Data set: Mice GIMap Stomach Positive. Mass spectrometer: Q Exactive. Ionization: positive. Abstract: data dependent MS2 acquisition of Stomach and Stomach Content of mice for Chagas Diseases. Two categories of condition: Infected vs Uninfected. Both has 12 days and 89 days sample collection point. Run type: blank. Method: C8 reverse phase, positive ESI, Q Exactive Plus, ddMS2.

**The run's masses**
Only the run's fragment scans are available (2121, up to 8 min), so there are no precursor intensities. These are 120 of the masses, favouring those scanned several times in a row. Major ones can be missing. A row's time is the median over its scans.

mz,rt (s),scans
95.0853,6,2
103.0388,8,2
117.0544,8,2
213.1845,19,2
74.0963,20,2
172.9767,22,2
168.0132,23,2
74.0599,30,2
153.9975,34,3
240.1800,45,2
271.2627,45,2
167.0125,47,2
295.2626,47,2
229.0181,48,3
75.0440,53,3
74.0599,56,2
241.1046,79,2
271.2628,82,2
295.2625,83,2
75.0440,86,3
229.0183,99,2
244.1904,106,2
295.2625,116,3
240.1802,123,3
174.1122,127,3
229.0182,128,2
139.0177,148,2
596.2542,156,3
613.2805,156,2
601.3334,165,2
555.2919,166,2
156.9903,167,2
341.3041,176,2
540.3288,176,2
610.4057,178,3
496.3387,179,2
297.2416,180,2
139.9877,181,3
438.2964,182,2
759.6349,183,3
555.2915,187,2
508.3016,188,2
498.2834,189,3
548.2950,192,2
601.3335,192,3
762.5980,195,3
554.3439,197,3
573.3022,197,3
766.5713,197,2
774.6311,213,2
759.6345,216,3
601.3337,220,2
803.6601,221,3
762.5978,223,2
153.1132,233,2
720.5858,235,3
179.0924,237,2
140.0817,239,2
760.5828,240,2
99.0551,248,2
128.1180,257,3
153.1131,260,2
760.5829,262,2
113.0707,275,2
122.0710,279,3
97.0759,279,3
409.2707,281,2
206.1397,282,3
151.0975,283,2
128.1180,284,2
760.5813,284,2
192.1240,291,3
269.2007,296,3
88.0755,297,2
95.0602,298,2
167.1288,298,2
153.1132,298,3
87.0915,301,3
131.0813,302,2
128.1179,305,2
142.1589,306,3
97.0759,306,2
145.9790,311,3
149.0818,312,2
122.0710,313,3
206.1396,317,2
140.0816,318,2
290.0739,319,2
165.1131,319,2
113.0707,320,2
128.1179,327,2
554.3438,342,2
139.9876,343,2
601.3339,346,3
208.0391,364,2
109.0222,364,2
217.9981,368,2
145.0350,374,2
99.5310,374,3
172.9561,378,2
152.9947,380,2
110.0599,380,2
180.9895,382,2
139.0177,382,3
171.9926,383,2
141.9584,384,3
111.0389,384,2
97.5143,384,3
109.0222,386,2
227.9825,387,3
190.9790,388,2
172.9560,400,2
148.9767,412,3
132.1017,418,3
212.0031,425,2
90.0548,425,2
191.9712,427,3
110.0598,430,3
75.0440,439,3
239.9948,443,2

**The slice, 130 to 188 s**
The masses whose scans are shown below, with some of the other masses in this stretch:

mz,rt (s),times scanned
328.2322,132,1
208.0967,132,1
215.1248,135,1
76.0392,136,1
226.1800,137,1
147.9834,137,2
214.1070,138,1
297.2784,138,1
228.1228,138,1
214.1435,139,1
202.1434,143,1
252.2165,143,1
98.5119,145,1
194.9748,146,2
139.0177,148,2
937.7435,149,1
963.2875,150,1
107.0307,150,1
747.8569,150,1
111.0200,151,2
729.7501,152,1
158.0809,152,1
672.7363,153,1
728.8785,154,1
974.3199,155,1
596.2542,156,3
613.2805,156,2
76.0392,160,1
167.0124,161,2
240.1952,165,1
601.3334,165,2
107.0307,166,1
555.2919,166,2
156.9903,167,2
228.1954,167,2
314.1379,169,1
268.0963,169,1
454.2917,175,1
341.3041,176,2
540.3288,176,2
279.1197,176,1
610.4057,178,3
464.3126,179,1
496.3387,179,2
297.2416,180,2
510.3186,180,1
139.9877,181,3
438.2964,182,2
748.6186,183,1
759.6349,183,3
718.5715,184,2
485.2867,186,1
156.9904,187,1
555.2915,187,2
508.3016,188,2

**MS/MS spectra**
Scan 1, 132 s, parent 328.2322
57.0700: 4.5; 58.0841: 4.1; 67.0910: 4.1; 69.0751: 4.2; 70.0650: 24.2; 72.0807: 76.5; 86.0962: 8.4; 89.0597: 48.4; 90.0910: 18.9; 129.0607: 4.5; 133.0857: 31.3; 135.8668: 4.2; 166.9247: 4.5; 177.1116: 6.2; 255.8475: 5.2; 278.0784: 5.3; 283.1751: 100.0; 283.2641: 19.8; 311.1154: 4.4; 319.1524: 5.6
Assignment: Tentative composition C14H34NO7+. A better scan would help confirm this. Confidence 0.88.
Peak formulas, by exact mass:
- 57.0700 = C4H9+
- 89.0597 = C4H9O2+
- 133.0857 = C6H13O3+
- 177.1116 = C8H17O4+
- 283.1751 = C12H27O7+

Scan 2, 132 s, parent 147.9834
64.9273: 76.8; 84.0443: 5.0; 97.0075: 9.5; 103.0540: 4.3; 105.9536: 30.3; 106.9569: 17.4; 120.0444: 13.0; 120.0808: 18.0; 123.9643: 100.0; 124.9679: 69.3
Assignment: Reads as inorganic or metal-containing ion. Confidence 0.80.

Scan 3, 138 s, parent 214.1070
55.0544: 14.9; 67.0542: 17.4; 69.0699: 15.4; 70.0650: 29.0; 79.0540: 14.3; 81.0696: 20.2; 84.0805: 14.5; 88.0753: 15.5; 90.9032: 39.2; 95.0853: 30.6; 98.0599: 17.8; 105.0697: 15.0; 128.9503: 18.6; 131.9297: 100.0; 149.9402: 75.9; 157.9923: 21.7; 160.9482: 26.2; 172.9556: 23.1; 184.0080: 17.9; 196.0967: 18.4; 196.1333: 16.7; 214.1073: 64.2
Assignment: Tentative composition C10H16NO4+.

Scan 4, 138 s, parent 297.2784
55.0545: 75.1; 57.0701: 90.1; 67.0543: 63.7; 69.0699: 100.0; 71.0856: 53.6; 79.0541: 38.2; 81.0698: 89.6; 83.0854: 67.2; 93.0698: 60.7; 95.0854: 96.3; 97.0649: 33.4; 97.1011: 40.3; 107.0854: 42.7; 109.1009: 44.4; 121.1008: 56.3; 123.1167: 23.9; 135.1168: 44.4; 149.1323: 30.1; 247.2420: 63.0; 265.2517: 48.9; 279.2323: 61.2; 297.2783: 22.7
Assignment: Tentatively the lipid FA 18:1 methyl ester (C19H36O2, [M+H]+). Confidence 0.64.
Peak formulas, by exact mass:
- 55.0545 = C4H7+
- 57.0701 = C4H9+
- 67.0543 = C5H7+
- 69.0699 = C5H9+
- 71.0856 = C5H11+
- 79.0541 = C6H7+
- 81.0698 = C6H9+
- 83.0854 = C6H11+
- 93.0698 = C7H9+
- 95.0854 = C7H11+
- 97.0649 = C6H9O+
- 97.1011 = C7H13+
- 107.0854 = C8H11+
- 109.1009 = C8H13+
- 121.1008 = C9H13+
- 123.1167 = C9H15+
- 135.1168 = C10H15+
- 149.1323 = C11H17+
- 247.2420 = C18H31+
- 265.2517 = C18H33O+
- 297.2783 = C19H37O2+ precursor

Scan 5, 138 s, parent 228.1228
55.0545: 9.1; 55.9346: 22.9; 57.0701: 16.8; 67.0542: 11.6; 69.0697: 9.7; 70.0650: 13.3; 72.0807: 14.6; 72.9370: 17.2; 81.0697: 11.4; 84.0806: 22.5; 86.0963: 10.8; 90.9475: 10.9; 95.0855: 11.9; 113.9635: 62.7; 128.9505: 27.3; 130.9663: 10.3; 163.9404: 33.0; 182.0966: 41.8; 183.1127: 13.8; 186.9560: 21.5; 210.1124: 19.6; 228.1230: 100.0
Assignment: Tentative composition C11H18NO4+. This spectrum alone may not be enough to confirm it.

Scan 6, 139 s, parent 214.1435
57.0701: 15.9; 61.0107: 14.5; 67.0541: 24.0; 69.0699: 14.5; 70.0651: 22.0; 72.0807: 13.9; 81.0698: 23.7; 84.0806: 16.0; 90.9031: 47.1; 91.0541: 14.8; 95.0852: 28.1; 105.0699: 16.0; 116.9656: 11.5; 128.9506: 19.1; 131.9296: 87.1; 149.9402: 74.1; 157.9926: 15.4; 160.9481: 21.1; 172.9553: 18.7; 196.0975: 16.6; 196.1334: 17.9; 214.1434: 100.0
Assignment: Tentative composition C11H20NO3+. Another ion of the same compound would help confirm this.

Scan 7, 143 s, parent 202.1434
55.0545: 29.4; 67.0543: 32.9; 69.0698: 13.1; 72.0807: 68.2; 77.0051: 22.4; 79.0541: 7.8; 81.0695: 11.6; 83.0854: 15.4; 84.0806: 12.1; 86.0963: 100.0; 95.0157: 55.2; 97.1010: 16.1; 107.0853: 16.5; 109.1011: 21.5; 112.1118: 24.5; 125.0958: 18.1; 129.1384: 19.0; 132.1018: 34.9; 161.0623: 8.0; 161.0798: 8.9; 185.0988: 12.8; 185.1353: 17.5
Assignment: Ion C10H20NO3+, likely [M+H]+ of C10H19NO3; structure open. Confidence 0.82.
Peak formulas, by exact mass:
- 55.0545 = C4H7+
- 67.0543 = C5H7+
- 69.0698 = C5H9+
- 72.0807 = C4H10N+
- 79.0541 = C6H7+
- 81.0695 = C6H9+
- 83.0854 = C6H11+
- 84.0806 = C5H10N+
- 86.0963 = C5H12N+
- 97.1010 = C7H13+
- 107.0853 = C8H11+
- 109.1011 = C8H13+
- 112.1118 = C7H14N+
- 125.0958 = C8H13O+
- 132.1018 = C6H14NO2+

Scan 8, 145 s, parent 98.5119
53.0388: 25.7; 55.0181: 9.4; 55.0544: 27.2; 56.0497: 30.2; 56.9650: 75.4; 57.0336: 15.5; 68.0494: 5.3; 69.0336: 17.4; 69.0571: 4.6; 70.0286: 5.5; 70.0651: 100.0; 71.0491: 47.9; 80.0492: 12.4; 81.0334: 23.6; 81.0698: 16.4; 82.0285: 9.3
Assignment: Unassigned.

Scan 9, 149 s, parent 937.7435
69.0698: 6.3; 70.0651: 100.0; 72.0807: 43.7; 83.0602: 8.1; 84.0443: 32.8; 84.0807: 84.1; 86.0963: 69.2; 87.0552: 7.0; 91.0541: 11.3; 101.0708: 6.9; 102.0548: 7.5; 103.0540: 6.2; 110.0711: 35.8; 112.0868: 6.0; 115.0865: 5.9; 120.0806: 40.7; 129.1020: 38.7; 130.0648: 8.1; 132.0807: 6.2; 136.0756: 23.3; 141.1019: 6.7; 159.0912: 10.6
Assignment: By mass alone: 159.0912 C10H11N2+, 141.1019 C7H13N2O+, 136.0756 C8H10NO+, 132.0807 C9H10N+, 130.0648 C9H8N+, 129.1020 C6H13N2O+, 120.0806 C8H10N+, 115.0865 C5H11N2O+, 112.0868 C5H10N3+, 110.0711 C5H8N3+, 103.0540 C8H7+, 102.0548 C4H8NO2+, 101.0708 C4H9N2O+, 91.0541 C7H7+, 87.0552 C3H7N2O+, 86.0963 C5H12N+, 84.0807 C5H10N+, 84.0443 C4H6NO+, 83.0602 C4H7N2+, 72.0807 C4H10N+, 70.0651 C4H8N+, 69.0698 C5H9+.

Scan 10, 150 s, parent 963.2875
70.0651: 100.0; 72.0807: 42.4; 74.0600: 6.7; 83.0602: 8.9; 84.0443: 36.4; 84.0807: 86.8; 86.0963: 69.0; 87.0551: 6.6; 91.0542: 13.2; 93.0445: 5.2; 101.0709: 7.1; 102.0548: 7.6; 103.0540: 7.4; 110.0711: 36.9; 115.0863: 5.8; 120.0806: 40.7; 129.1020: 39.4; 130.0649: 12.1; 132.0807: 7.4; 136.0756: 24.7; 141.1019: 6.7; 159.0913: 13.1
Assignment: By mass alone: 159.0913 C10H11N2+, 141.1019 C7H13N2O+, 136.0756 C8H10NO+, 132.0807 C9H10N+, 130.0649 C9H8N+, 129.1020 C6H13N2O+, 120.0806 C8H10N+, 115.0863 C5H11N2O+, 110.0711 C5H8N3+, 103.0540 C8H7+, 102.0548 C4H8NO2+, 101.0709 C4H9N2O+, 93.0445 C5H5N2+, 91.0542 C7H7+, 87.0551 C3H7N2O+, 86.0963 C5H12N+, 84.0807 C5H10N+, 84.0443 C4H6NO+, 83.0602 C4H7N2+, 74.0600 C3H8NO+, 72.0807 C4H10N+, 70.0651 C4H8N+.

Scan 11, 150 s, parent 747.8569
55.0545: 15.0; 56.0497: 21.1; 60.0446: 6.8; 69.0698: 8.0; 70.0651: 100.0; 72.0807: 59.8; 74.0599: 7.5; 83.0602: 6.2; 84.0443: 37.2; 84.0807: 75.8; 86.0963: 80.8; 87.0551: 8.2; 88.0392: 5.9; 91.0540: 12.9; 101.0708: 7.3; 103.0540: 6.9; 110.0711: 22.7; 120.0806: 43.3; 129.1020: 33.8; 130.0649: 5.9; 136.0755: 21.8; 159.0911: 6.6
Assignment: By mass alone: 159.0911 C10H11N2+, 136.0755 C8H10NO+, 130.0649 C9H8N+, 129.1020 C6H13N2O+, 120.0806 C8H10N+, 110.0711 C5H8N3+, 103.0540 C8H7+, 101.0708 C4H9N2O+, 91.0540 C7H7+, 88.0392 C3H6NO2+, 87.0551 C3H7N2O+, 86.0963 C5H12N+, 84.0807 C5H10N+, 84.0443 C4H6NO+, 83.0602 C4H7N2+, 74.0599 C3H8NO+, 72.0807 C4H10N+, 70.0651 C4H8N+, 69.0698 C5H9+, 60.0446 C2H6NO+, 56.0497 C3H6N+, 55.0545 C4H7+.

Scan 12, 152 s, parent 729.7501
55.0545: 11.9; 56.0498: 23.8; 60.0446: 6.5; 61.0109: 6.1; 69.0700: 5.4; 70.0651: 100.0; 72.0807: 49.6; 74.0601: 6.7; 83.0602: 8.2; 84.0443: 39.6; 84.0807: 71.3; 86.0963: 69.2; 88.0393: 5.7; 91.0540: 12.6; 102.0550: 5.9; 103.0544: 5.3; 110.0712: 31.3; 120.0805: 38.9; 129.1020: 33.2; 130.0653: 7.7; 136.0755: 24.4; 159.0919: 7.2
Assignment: By mass alone: 159.0919 C10H11N2+, 136.0755 C8H10NO+, 130.0653 C9H8N+, 129.1020 C6H13N2O+, 120.0805 C8H10N+, 110.0712 C5H8N3+, 103.0544 C8H7+, 102.0550 C4H8NO2+, 91.0540 C7H7+, 88.0393 C3H6NO2+, 86.0963 C5H12N+, 84.0807 C5H10N+, 84.0443 C4H6NO+, 83.0602 C4H7N2+, 74.0601 C3H8NO+, 72.0807 C4H10N+, 70.0651 C4H8N+, 69.0700 C5H9+, 60.0446 C2H6NO+, 56.0498 C3H6N+, 55.0545 C4H7+.

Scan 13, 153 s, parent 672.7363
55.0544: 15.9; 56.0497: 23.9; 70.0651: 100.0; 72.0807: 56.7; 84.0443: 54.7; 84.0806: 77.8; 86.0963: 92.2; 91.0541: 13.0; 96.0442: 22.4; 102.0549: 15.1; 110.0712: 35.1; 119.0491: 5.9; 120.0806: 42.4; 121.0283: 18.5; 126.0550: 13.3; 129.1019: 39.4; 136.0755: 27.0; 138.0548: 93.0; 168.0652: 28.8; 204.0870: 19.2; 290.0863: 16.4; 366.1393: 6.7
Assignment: By mass alone: 168.0652 C8H10NO3+, 138.0548 C7H8NO2+, 136.0755 C8H10NO+, 129.1019 C6H13N2O+, 126.0550 C6H8NO2+, 120.0806 C8H10N+, 110.0712 C5H8N3+, 102.0549 C4H8NO2+, 96.0442 C5H6NO+, 91.0541 C7H7+, 86.0963 C5H12N+, 84.0806 C5H10N+, 84.0443 C4H6NO+, 72.0807 C4H10N+, 70.0651 C4H8N+, 56.0497 C3H6N+, 55.0544 C4H7+.

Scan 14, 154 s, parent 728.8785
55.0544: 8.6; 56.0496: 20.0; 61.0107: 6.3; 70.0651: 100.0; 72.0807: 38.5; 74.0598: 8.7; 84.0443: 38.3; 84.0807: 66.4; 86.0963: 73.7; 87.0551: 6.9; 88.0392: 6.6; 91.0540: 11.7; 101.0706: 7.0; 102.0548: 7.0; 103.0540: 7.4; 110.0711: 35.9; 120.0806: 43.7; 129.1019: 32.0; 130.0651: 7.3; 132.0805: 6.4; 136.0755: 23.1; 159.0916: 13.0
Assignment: By mass alone: 159.0916 C10H11N2+, 136.0755 C8H10NO+, 132.0805 C9H10N+, 130.0651 C9H8N+, 129.1019 C6H13N2O+, 120.0806 C8H10N+, 110.0711 C5H8N3+, 103.0540 C8H7+, 102.0548 C4H8NO2+, 101.0706 C4H9N2O+, 91.0540 C7H7+, 88.0392 C3H6NO2+, 87.0551 C3H7N2O+, 86.0963 C5H12N+, 84.0807 C5H10N+, 84.0443 C4H6NO+, 74.0598 C3H8NO+, 72.0807 C4H10N+, 70.0651 C4H8N+, 56.0496 C3H6N+, 55.0544 C4H7+.

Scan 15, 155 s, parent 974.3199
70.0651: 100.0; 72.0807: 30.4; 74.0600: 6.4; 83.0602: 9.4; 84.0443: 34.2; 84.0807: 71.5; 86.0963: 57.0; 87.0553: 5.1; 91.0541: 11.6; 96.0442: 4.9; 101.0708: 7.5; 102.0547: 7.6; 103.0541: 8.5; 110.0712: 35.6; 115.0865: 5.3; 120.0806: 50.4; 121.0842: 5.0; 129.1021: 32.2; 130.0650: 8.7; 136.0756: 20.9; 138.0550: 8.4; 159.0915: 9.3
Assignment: By mass alone: 159.0915 C10H11N2+, 138.0550 C7H8NO2+, 136.0756 C8H10NO+, 130.0650 C9H8N+, 129.1021 C6H13N2O+, 120.0806 C8H10N+, 115.0865 C5H11N2O+, 110.0712 C5H8N3+, 103.0541 C8H7+, 102.0547 C4H8NO2+, 101.0708 C4H9N2O+, 91.0541 C7H7+, 87.0553 C3H7N2O+, 86.0963 C5H12N+, 84.0807 C5H10N+, 84.0443 C4H6NO+, 83.0602 C4H7N2+, 74.0600 C3H8NO+, 72.0807 C4H10N+, 70.0651 C4H8N+.

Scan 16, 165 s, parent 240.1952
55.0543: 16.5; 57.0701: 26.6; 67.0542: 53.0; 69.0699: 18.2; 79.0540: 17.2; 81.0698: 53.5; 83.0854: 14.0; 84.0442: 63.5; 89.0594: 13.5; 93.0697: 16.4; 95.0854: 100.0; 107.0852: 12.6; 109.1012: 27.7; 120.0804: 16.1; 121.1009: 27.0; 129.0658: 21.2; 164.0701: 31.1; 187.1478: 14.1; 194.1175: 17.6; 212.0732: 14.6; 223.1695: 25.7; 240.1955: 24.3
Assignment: Ion formula C14H26NO2+; adduct and structure open. Confidence 0.99.
Peak formulas, by exact mass:
- 55.0543 = C4H7+
- 57.0701 = C4H9+
- 67.0542 = C5H7+
- 69.0699 = C5H9+
- 79.0540 = C6H7+
- 81.0698 = C6H9+
- 83.0854 = C6H11+
- 93.0697 = C7H9+
- 95.0854 = C7H11+
- 107.0852 = C8H11+
- 109.1012 = C8H13+
- 121.1009 = C9H13+
- 187.1478 = C14H19+
- 223.1695 = C14H23O2+
- 240.1955 = C14H26NO2+ precursor

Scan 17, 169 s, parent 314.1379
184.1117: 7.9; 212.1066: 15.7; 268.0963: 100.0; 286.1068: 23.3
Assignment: Best structure, with high confidence: Coumarin 314, CCOC(=O)c1cc2cc3c4c(c2oc1=O)CCCN4CCC3 (C18H19NO4, [M+H]+). Confidence 0.90.
Peak formulas, by exact mass:
- 184.1117 = C13H14N+
- 212.1066 = C14H14NO+
- 268.0963 = C16H14NO3+
- 286.1068 = C16H16NO4+
Candidates for C18H19NO4 [M+H]+, with the chance of each:
- 0.90 Coumarin 314, CCOC(=O)c1cc2cc3c4c(c2oc1=O)CCCN4CCC3
- 0.10 none of these

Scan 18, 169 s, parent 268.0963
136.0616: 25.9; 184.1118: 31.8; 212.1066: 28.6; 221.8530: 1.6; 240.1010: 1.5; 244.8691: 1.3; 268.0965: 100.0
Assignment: Ion formula C16H14NO3+; adduct and structure open. Possibly formed in the source. Confidence 0.97.
Peak formulas, by exact mass:
- 184.1118 = C13H14N+
- 212.1066 = C14H14NO+
- 240.1010 = C15H14NO2+
- 268.0965 = C16H14NO3+ precursor

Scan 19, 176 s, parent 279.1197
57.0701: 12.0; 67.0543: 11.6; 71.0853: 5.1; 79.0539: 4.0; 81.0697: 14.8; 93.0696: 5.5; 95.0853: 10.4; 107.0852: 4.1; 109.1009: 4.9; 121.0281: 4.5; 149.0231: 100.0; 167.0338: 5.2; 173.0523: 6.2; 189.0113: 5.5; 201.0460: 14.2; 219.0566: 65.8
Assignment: Ion formula C13H20NaO5+; adduct and structure open. Another ion of the same compound would help confirm this. Confidence 0.98.
Peak formulas, by exact mass:
- 57.0701 = C4H9+
- 67.0543 = C5H7+
- 71.0853 = C5H11+
- 79.0539 = C6H7+
- 81.0697 = C6H9+
- 93.0696 = C7H9+
- 95.0853 = C7H11+
- 107.0852 = C8H11+
- 109.1009 = C8H13+
- 121.0281 = C7H5O2+
- 149.0231 = C8H5O3+
- 167.0338 = C8H7O4+

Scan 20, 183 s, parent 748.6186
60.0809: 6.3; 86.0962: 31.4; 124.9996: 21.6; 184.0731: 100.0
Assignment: Lipid: PC O-34:0 (C42H86NO7P, [M+H]+).
Peak formulas, by exact mass:
- 60.0809 = C3H10N+
- 86.0962 = C5H12N+
- 124.9996 = C2H6O4P+
- 184.0731 = C5H15NO4P+

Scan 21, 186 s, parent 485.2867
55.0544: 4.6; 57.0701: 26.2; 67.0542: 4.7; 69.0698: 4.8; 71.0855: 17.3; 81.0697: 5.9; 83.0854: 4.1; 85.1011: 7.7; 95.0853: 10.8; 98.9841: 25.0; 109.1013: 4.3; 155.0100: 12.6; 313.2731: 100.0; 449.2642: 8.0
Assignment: [M+H]+ of LPG 16:0, C22H45O9P. Confidence 0.94.
Peak formulas, by exact mass:
- 55.0544 = C4H7+
- 57.0701 = C4H9+
- 67.0542 = C5H7+
- 69.0698 = C5H9+
- 71.0855 = C5H11+
- 81.0697 = C6H9+
- 83.0854 = C6H11+
- 85.1011 = C6H13+
- 95.0853 = C7H11+
- 98.9841 = H4O4P+
- 109.1013 = C8H13+
- 155.0100 = C3H8O5P+
- 313.2731 = C19H37O3+
- 449.2642 = C22H42O7P+

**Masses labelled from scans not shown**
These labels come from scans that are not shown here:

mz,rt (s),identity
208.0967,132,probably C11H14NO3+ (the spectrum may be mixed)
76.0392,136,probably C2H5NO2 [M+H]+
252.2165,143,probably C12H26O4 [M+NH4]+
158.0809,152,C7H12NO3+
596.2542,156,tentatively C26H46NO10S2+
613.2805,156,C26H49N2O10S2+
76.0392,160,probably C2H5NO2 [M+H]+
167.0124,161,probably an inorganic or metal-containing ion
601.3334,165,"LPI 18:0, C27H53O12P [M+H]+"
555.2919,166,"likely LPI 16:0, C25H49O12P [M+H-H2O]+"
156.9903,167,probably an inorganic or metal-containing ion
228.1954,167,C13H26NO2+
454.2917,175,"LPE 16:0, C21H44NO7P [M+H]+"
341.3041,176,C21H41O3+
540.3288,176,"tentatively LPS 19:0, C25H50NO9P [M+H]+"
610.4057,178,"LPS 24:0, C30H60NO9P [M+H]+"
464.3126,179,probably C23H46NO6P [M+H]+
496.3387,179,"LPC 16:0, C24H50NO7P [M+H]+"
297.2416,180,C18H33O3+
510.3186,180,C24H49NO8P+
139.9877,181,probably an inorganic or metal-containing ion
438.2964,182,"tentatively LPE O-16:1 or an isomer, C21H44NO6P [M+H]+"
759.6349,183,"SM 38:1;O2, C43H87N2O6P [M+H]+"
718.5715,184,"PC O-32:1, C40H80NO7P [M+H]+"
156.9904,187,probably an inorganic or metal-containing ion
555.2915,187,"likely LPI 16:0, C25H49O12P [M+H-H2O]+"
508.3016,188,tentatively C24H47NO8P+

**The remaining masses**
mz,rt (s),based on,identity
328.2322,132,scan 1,tentatively C14H34NO7+
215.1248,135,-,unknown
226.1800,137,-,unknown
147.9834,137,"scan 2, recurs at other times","probably an inorganic or metal-containing ion (perhaps background, or a peak's tail)"
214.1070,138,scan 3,tentatively C10H16NO4+
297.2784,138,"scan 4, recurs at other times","tentatively FA 18:1 methyl ester, C19H36O2 [M+H]+ (perhaps background, or a peak's tail)"
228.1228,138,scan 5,tentatively C11H18NO4+
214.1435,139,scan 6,tentatively C11H20NO3+
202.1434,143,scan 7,probably C10H19NO3 [M+H]+
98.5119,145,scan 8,unknown
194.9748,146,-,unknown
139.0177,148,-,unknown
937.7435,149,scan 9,unknown
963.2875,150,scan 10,unknown
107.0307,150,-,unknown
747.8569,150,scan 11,unknown
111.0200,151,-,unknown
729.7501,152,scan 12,unknown
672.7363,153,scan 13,unknown
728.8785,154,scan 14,unknown
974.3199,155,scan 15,unknown
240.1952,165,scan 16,C14H26NO2+
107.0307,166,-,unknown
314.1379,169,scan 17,"Coumarin 314, C18H19NO4 [M+H]+, usually a lab contaminant"
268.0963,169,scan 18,C16H14NO3+
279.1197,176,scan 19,probably C13H20NaO5+
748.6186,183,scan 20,"PC O-34:0, C42H86NO7P [M+H]+"
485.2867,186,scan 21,"LPG 16:0, C22H45O9P [M+H]+"